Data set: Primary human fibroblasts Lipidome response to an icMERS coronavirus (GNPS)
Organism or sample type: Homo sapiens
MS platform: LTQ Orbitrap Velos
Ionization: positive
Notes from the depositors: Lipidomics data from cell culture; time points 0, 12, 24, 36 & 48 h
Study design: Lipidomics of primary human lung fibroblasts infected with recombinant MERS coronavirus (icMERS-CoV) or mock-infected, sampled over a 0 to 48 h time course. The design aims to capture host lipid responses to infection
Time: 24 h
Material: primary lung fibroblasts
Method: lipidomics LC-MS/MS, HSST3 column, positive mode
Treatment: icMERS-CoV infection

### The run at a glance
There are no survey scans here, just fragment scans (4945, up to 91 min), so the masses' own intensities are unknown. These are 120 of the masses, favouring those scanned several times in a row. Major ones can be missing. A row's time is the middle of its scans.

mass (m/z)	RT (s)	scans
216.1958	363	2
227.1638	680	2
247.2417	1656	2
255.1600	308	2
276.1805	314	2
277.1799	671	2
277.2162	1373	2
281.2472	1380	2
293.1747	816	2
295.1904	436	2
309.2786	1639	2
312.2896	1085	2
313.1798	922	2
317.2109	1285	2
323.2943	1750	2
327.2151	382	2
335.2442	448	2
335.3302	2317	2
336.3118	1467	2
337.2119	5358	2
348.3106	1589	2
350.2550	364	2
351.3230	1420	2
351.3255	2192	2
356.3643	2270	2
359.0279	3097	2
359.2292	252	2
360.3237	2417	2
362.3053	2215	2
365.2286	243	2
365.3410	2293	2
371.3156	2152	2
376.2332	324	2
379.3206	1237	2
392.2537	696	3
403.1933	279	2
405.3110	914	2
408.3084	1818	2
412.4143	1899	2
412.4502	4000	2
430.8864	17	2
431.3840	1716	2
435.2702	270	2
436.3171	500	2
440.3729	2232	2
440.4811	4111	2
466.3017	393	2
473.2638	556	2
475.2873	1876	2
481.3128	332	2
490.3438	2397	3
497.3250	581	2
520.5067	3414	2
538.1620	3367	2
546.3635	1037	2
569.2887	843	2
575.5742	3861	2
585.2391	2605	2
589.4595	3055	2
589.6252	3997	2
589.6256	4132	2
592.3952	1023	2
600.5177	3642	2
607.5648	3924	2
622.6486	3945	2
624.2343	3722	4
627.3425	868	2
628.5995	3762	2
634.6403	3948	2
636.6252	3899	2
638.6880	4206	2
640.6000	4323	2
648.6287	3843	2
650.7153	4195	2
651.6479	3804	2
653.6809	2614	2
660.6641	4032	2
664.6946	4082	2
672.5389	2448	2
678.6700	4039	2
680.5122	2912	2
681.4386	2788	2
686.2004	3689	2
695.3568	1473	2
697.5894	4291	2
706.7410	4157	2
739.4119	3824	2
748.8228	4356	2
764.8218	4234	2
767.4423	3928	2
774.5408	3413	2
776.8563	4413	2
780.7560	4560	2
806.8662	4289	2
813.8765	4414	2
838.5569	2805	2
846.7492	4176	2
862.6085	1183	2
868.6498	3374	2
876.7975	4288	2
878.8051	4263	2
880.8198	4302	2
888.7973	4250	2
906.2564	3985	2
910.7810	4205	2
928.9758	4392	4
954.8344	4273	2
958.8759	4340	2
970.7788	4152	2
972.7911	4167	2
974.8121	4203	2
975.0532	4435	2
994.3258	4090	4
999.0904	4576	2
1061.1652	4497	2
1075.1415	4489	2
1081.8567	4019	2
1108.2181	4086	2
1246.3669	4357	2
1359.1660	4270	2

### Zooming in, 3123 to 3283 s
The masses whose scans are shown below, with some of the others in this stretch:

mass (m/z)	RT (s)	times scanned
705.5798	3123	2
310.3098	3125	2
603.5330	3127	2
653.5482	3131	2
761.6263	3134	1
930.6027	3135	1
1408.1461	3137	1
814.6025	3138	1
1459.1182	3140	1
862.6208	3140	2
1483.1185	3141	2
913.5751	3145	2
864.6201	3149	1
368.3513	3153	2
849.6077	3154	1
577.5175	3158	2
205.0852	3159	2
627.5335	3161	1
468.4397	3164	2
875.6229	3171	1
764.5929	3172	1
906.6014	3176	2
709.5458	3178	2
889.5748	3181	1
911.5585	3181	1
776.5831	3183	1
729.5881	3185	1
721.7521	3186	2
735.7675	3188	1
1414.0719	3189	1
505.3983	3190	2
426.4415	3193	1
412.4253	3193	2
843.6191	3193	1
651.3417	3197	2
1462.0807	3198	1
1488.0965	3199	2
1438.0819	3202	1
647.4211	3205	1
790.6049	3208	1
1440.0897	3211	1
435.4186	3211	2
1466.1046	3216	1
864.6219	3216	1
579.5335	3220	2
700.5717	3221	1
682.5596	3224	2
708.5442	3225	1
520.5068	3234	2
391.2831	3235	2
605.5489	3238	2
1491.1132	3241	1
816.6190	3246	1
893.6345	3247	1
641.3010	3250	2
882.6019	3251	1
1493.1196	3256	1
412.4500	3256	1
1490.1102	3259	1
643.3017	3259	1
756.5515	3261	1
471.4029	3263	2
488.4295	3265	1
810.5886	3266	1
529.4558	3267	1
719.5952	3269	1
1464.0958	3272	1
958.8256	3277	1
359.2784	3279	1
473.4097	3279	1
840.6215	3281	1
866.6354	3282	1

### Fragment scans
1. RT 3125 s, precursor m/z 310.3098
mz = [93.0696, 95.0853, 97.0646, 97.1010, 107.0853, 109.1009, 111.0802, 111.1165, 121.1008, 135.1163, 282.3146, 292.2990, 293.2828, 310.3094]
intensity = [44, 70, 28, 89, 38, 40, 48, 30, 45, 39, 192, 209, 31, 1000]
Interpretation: The ion is C20H40NO+. (p = 1.00).
Peak formulas, by exact mass: 93.0696: C7H9+; 95.0853: C7H11+; 97.0646: C6H9O+; 97.1010: C7H13+; 107.0853: C8H11+; 109.1009: C8H13+; 111.0802: C7H11O+ (C13H29N lost); 111.1165: C8H15+ (C12H25NO lost); 121.1008: C9H13+; 135.1163: C10H15+; 282.3146: C19H40N+ (CO lost); 292.2990: C20H38N+ (H2O lost); 293.2828: C20H37O+ (NH3 lost); 310.3094: precursor

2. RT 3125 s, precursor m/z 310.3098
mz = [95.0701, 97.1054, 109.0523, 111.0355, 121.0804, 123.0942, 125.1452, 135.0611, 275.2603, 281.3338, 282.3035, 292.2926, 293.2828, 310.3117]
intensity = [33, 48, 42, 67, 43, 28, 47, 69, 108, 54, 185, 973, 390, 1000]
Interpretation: The ion is C20H40NO+. A better scan would help confirm this.

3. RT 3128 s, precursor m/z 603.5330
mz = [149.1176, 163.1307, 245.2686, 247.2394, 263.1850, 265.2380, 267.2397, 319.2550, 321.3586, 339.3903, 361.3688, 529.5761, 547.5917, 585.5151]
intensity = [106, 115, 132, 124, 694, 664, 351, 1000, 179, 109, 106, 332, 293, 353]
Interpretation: Ion formula probably C39H71O4+. A better scan would help confirm this.

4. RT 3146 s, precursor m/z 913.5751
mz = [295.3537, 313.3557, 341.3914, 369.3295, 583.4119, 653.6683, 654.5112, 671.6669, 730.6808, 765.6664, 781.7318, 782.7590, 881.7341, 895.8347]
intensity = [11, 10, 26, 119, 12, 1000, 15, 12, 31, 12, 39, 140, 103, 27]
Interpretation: The ion is C49H86O13P+. A better scan would help confirm this. Much of the strong signal is not assigned to this ion.

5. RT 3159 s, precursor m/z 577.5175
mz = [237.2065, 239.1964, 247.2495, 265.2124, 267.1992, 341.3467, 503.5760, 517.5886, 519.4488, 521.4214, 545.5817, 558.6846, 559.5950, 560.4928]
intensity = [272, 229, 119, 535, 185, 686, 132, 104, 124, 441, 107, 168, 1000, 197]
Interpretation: The ion is C37H69O4+. A better scan would help confirm this.

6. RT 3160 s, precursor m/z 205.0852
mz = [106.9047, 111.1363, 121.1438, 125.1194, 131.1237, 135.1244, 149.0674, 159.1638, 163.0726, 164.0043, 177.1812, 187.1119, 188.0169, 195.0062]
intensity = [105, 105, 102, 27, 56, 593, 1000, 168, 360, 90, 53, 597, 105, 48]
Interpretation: The ion is C12H13O3+. A better scan would help confirm this. Much of the strong signal is not assigned to this ion.

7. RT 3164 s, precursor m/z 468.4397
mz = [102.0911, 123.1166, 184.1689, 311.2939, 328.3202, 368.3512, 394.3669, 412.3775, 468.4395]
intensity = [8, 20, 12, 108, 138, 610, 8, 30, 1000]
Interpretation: Ion formula probably C29H58NO3+. (p = 0.60).
Peak formulas, by exact mass: 311.2939: C20H39O2+ (C9H19NO lost); 328.3202: C20H42NO2+ (C9H16O lost); 368.3512: C23H46NO2+ (C6H12O lost); 412.3775: C25H50NO3+ (C4H8 lost); 468.4395: precursor
Structure candidates for C29H57NO3 [M+H]+, most likely first: CCCCCCCCCCCCCCCCCC(=O)OCCN1C(C)(C)CC(O)CC1(C)C 0.40; none of these 0.60

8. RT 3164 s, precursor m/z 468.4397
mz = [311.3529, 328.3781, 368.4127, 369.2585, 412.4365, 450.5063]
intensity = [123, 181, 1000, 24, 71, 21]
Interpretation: The ion is C29H58NO3+. A better scan would help confirm this.

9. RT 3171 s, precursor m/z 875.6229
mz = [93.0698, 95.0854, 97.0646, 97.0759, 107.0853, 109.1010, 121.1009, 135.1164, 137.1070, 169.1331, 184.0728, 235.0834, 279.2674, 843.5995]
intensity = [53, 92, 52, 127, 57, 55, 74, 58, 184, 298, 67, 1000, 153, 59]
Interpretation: Small ions: 137.1070 C8H13N2+, 135.1164 C10H15+, 121.1009 C9H13+, 109.1010 C8H13+, 107.0853 C8H11+, 97.0759 C5H9N2+, 95.0854 C7H11+, 93.0698 C7H9+. No formula scored well. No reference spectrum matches.

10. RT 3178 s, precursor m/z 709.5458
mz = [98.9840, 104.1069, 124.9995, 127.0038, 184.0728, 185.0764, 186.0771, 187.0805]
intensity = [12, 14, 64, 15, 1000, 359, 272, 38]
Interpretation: Tentatively the lipid PC 29:0 (C37H74NO8P, [M+NH4]+). A better scan would help confirm this. (p = 0.64).
Peak formulas, by exact mass: 124.9995: C2H6O4P+; 184.0728: C5H15NO4P+; 186.0771: C8H12NO4+

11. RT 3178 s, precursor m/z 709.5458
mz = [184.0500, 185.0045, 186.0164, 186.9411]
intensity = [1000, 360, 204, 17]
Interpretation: Tentatively the lipid PC 29:0 (C37H74NO8P, [M+NH4]+). A better scan would help confirm this. (p = 0.68).
Peak formulas, by exact mass: 186.0164: C3H9NO6P+

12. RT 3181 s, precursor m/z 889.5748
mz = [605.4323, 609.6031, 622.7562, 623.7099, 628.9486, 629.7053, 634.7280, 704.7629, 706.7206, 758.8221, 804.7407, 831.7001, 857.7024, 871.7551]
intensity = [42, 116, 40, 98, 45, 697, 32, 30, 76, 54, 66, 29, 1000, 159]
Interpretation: Ion formula probably C47H86O13P+. A better scan would help confirm this. Much of the strong signal is not assigned to this ion.

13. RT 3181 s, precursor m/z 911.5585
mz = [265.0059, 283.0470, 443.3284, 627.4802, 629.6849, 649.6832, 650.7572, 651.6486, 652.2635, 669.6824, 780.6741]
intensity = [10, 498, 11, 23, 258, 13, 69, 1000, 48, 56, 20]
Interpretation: Ion formula probably C47H85NaO13P+. A better scan would help confirm this.

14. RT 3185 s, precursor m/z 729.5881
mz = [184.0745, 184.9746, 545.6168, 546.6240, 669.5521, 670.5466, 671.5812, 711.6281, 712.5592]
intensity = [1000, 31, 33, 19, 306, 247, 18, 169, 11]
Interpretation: Lipid: SM 36:2;O2 (C41H81N2O6P, [M+H]+).
Peak formulas, by exact mass: 669.5521: C40H78O5P+ (CH4N2O lost); 670.5466: C39H77NO5P+ (C2H5NO lost)

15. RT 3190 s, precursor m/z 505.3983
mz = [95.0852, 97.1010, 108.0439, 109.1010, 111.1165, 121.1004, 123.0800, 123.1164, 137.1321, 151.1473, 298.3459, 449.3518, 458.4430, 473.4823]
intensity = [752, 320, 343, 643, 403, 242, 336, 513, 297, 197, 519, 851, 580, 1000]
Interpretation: Small ions: 137.1321 C10H17+, 123.1164 C9H15+, 111.1165 C8H15+, 109.1010 C8H13+, 97.1010 C7H13+, 95.0852 C7H11+. No formula scored well. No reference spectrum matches.

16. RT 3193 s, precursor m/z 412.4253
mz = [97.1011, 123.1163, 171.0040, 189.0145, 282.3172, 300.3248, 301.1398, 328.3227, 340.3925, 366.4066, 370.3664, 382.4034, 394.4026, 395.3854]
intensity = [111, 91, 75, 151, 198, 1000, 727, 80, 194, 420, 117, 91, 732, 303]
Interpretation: Ion formula probably C25H54N3O+. A better scan would help confirm this.

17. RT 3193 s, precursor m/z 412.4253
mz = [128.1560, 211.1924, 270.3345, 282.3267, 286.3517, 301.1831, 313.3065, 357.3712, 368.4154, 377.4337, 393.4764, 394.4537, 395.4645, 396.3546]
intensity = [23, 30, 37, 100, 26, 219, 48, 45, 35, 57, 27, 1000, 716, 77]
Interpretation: Ion formula probably C25H54N3O+. A better scan would help confirm this. Much of the strong signal is not assigned to this ion.

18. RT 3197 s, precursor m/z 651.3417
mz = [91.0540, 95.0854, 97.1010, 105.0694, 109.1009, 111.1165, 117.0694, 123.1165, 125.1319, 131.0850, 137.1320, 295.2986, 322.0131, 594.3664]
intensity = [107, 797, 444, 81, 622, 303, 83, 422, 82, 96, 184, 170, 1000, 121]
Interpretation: Small ions: 137.1320 C10H17+, 131.0850 C10H11+, 125.1319 C9H17+, 123.1165 C9H15+, 117.0694 C9H9+, 111.1165 C8H15+, 109.1009 C8H13+, 105.0694 C8H9+, 97.1010 C7H13+, 95.0854 C7H11+, 91.0540 C7H7+. No formula scored well. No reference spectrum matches.

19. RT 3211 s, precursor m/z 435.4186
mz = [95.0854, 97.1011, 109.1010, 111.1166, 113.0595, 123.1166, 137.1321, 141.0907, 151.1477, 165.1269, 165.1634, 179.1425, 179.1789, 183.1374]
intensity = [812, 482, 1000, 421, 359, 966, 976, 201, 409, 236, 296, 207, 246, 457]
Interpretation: C29H55O2+; most likely C29H54O2 as [M+H]+. No structure assigned. (p = 0.80).
Peak formulas, by exact mass: 95.0854: C7H11+; 97.1011: C7H13+; 109.1010: C8H13+; 111.1166: C8H15+; 113.0595: C6H9O2+; 123.1166: C9H15+; 137.1321: C10H17+; 141.0907: C8H13O2+; 151.1477: C11H19+; 165.1269: C11H17O+; 165.1634: C12H21+; 179.1425: C12H19O+; 179.1789: C13H23+; 183.1374: C11H19O2+

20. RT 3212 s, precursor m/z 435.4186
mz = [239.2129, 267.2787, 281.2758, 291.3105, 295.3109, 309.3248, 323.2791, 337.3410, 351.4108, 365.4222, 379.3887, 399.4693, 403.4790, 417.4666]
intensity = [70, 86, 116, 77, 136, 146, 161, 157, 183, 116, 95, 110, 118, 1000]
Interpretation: The ion is C29H55O2+. A better scan would help confirm this. Much of the strong signal is not assigned to this ion.

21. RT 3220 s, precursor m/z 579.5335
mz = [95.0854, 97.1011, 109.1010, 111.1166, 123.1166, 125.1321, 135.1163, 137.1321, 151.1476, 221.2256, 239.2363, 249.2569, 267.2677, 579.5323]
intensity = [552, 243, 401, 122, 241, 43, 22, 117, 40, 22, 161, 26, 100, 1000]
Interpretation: Ion formula probably C37H71O4+.
Peak formulas, by exact mass: 95.0854: C7H11+; 97.1011: C7H13+; 109.1010: C8H13+; 111.1166: C8H15+; 123.1166: C9H15+; 125.1321: C9H17+; 135.1163: C10H15+; 137.1321: C10H17+; 151.1476: C11H19+; 239.2363: C16H31O+; 249.2569: C18H33+; 267.2677: C18H35O+; 579.5323: precursor

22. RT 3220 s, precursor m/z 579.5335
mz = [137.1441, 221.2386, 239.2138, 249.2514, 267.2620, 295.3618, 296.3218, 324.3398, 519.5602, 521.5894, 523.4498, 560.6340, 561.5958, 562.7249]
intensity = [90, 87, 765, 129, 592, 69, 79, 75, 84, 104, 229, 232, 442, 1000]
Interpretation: The ion is C37H71O4+. A better scan would help confirm this.

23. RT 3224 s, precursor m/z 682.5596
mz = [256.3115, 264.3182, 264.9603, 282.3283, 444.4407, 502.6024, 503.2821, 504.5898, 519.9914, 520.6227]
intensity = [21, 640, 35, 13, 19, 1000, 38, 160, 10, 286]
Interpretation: The ion is C40H76NO7+. A better scan would help confirm this. Much of the strong signal is not assigned to this ion.

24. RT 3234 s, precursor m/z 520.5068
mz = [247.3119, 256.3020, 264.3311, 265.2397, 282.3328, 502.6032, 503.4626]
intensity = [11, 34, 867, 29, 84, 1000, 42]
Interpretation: The ion is C34H66NO2+. A better scan would help confirm this. Much of the strong signal is not assigned to this ion.

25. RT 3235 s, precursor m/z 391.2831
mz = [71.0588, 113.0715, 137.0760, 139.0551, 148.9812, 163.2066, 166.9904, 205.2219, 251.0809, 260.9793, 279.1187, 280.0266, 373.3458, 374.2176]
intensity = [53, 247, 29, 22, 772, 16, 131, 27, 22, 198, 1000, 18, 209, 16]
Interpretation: The ion is C24H39O4+. A better scan would help confirm this. Much of the strong signal is not assigned to this ion.

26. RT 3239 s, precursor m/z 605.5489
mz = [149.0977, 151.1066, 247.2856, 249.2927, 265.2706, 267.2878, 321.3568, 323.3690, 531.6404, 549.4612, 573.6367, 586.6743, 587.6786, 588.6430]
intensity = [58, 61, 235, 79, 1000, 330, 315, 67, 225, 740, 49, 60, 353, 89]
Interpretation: Ion formula probably C39H73O4+. A better scan would help confirm this.

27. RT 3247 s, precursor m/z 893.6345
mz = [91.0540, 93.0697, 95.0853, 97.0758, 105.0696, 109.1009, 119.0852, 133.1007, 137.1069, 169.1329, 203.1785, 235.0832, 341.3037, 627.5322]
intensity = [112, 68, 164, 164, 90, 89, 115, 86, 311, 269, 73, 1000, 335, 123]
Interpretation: Small ions: 137.1069 C8H13N2+, 133.1007 C10H13+, 119.0852 C9H11+, 109.1009 C8H13+, 105.0696 C8H9+, 97.0758 C5H9N2+, 95.0853 C7H11+, 93.0697 C7H9+, 91.0540 C7H7+. No formula scored well. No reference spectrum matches.

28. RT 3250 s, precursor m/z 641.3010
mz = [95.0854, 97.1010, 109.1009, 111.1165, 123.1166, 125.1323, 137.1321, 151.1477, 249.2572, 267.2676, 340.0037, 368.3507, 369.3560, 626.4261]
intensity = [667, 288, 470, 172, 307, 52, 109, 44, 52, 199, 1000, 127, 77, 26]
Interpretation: Small ions: 137.1321 C10H17+, 125.1323 C9H17+, 123.1166 C9H15+, 111.1165 C8H15+, 109.1009 C8H13+, 97.1010 C7H13+, 95.0854 C7H11+. No formula scored well. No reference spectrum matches.

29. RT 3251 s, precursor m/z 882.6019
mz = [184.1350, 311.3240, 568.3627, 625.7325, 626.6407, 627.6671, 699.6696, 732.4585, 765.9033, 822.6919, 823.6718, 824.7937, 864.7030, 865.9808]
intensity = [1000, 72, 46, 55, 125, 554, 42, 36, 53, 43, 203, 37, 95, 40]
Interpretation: Ion formula probably C52H85NO8P+. A better scan would help confirm this.

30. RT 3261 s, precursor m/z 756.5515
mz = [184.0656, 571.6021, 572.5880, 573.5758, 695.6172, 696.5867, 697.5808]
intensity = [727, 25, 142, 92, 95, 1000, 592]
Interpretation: Ion formula probably C42H79NO8P+. A better scan would help confirm this.

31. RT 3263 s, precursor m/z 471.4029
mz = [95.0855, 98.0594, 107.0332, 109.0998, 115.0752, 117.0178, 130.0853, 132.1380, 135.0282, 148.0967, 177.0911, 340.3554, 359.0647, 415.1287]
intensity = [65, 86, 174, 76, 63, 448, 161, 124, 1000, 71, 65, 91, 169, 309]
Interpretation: Ion formula probably C28H55O5+. A better scan would help confirm this. (p = 0.72).
Peak formulas, by exact mass: 95.0855: C7H11+; 107.0332: C3H7O4+; 109.0998: C8H13+; 115.0752: C6H11O2+; 117.0178: C4H5O4+; 135.0282: C4H7O5+; 177.0911: C11H13O2+

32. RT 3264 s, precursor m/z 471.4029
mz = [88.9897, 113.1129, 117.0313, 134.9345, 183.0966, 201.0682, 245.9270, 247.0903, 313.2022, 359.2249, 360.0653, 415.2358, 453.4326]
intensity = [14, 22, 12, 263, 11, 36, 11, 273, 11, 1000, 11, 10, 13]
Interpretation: The ion is C28H55O5+. A better scan would help confirm this. Much of the strong signal is not assigned to this ion.

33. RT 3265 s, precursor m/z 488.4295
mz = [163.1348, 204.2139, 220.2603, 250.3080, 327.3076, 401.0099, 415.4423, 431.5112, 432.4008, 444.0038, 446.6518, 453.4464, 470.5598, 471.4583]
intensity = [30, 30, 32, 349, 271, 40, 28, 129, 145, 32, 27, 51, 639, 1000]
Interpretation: Ion formula probably C28H58NO5+. Another ion of the same compound would help confirm this. Much of the strong signal is not assigned to this ion.

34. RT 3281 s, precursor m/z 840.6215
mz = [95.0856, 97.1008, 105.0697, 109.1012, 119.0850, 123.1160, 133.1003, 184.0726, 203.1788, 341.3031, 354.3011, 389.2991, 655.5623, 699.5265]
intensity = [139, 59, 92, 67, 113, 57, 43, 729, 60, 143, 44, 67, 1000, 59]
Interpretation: Small ions: 119.0850 C9H11+, 109.1012 C8H13+, 105.0697 C8H9+, 97.1008 C7H13+, 95.0856 C7H11+. No formula scored well. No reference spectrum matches.

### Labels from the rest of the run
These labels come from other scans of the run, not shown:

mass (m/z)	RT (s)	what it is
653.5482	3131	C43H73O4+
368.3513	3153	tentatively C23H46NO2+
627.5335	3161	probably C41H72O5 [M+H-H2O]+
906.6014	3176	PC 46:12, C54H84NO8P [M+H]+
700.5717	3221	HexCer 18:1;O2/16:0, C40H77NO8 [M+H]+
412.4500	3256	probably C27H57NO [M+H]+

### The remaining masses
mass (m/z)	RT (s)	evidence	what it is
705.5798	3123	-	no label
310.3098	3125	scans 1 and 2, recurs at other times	C20H40NO+ (perhaps background, or a peak's tail)
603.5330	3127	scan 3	tentatively C39H71O4+
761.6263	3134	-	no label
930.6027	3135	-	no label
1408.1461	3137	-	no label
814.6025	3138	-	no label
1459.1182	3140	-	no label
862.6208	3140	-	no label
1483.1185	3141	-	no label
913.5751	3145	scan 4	probably C49H86O13P+ (the spectrum may be mixed)
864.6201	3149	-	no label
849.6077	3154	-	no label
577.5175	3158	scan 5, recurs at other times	probably C37H69O4+ (perhaps background, or a peak's tail)
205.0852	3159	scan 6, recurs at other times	probably C12H13O3+ (the spectrum may be mixed) (perhaps background, or a peak's tail)
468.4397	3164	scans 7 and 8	tentatively C29H58NO3+
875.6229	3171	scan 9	no label
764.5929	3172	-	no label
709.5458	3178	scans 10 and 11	tentatively PC 29:0, C37H74NO8P [M+NH4]+
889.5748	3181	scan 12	tentatively C47H86O13P+ (the spectrum may be mixed)
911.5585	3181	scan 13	tentatively C47H85NaO13P+
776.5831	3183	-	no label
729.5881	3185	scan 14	SM 36:2;O2, C41H81N2O6P [M+H]+
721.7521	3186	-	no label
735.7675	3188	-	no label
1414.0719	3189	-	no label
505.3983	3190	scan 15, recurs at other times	no label (perhaps background, or a peak's tail)
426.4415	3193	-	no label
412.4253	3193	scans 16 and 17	tentatively C25H54N3O+
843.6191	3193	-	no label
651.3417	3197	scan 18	no label
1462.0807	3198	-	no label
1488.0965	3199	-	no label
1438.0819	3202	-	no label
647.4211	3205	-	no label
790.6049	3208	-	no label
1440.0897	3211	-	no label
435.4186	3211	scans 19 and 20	probably C29H54O2 [M+H]+
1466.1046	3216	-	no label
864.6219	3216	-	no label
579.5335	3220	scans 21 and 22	tentatively C37H71O4+
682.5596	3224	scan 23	probably C40H76NO7+ (the spectrum may be mixed)
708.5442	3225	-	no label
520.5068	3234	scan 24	probably C34H66NO2+ (the spectrum may be mixed)
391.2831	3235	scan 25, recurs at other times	probably C24H39O4+ (the spectrum may be mixed) (perhaps background, or a peak's tail)
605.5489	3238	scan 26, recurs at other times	tentatively C39H73O4+ (perhaps background, or a peak's tail)
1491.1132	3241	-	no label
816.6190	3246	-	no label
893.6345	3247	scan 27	no label
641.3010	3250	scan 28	no label
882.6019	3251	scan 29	tentatively C52H85NO8P+
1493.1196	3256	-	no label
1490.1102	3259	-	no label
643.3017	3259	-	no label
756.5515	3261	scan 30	tentatively C42H79NO8P+
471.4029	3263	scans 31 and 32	tentatively C28H55O5+
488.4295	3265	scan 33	tentatively C28H58NO5+ (the spectrum may be mixed)
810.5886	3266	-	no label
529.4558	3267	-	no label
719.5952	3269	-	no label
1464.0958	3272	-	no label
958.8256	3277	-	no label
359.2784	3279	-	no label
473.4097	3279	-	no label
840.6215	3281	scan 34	no label
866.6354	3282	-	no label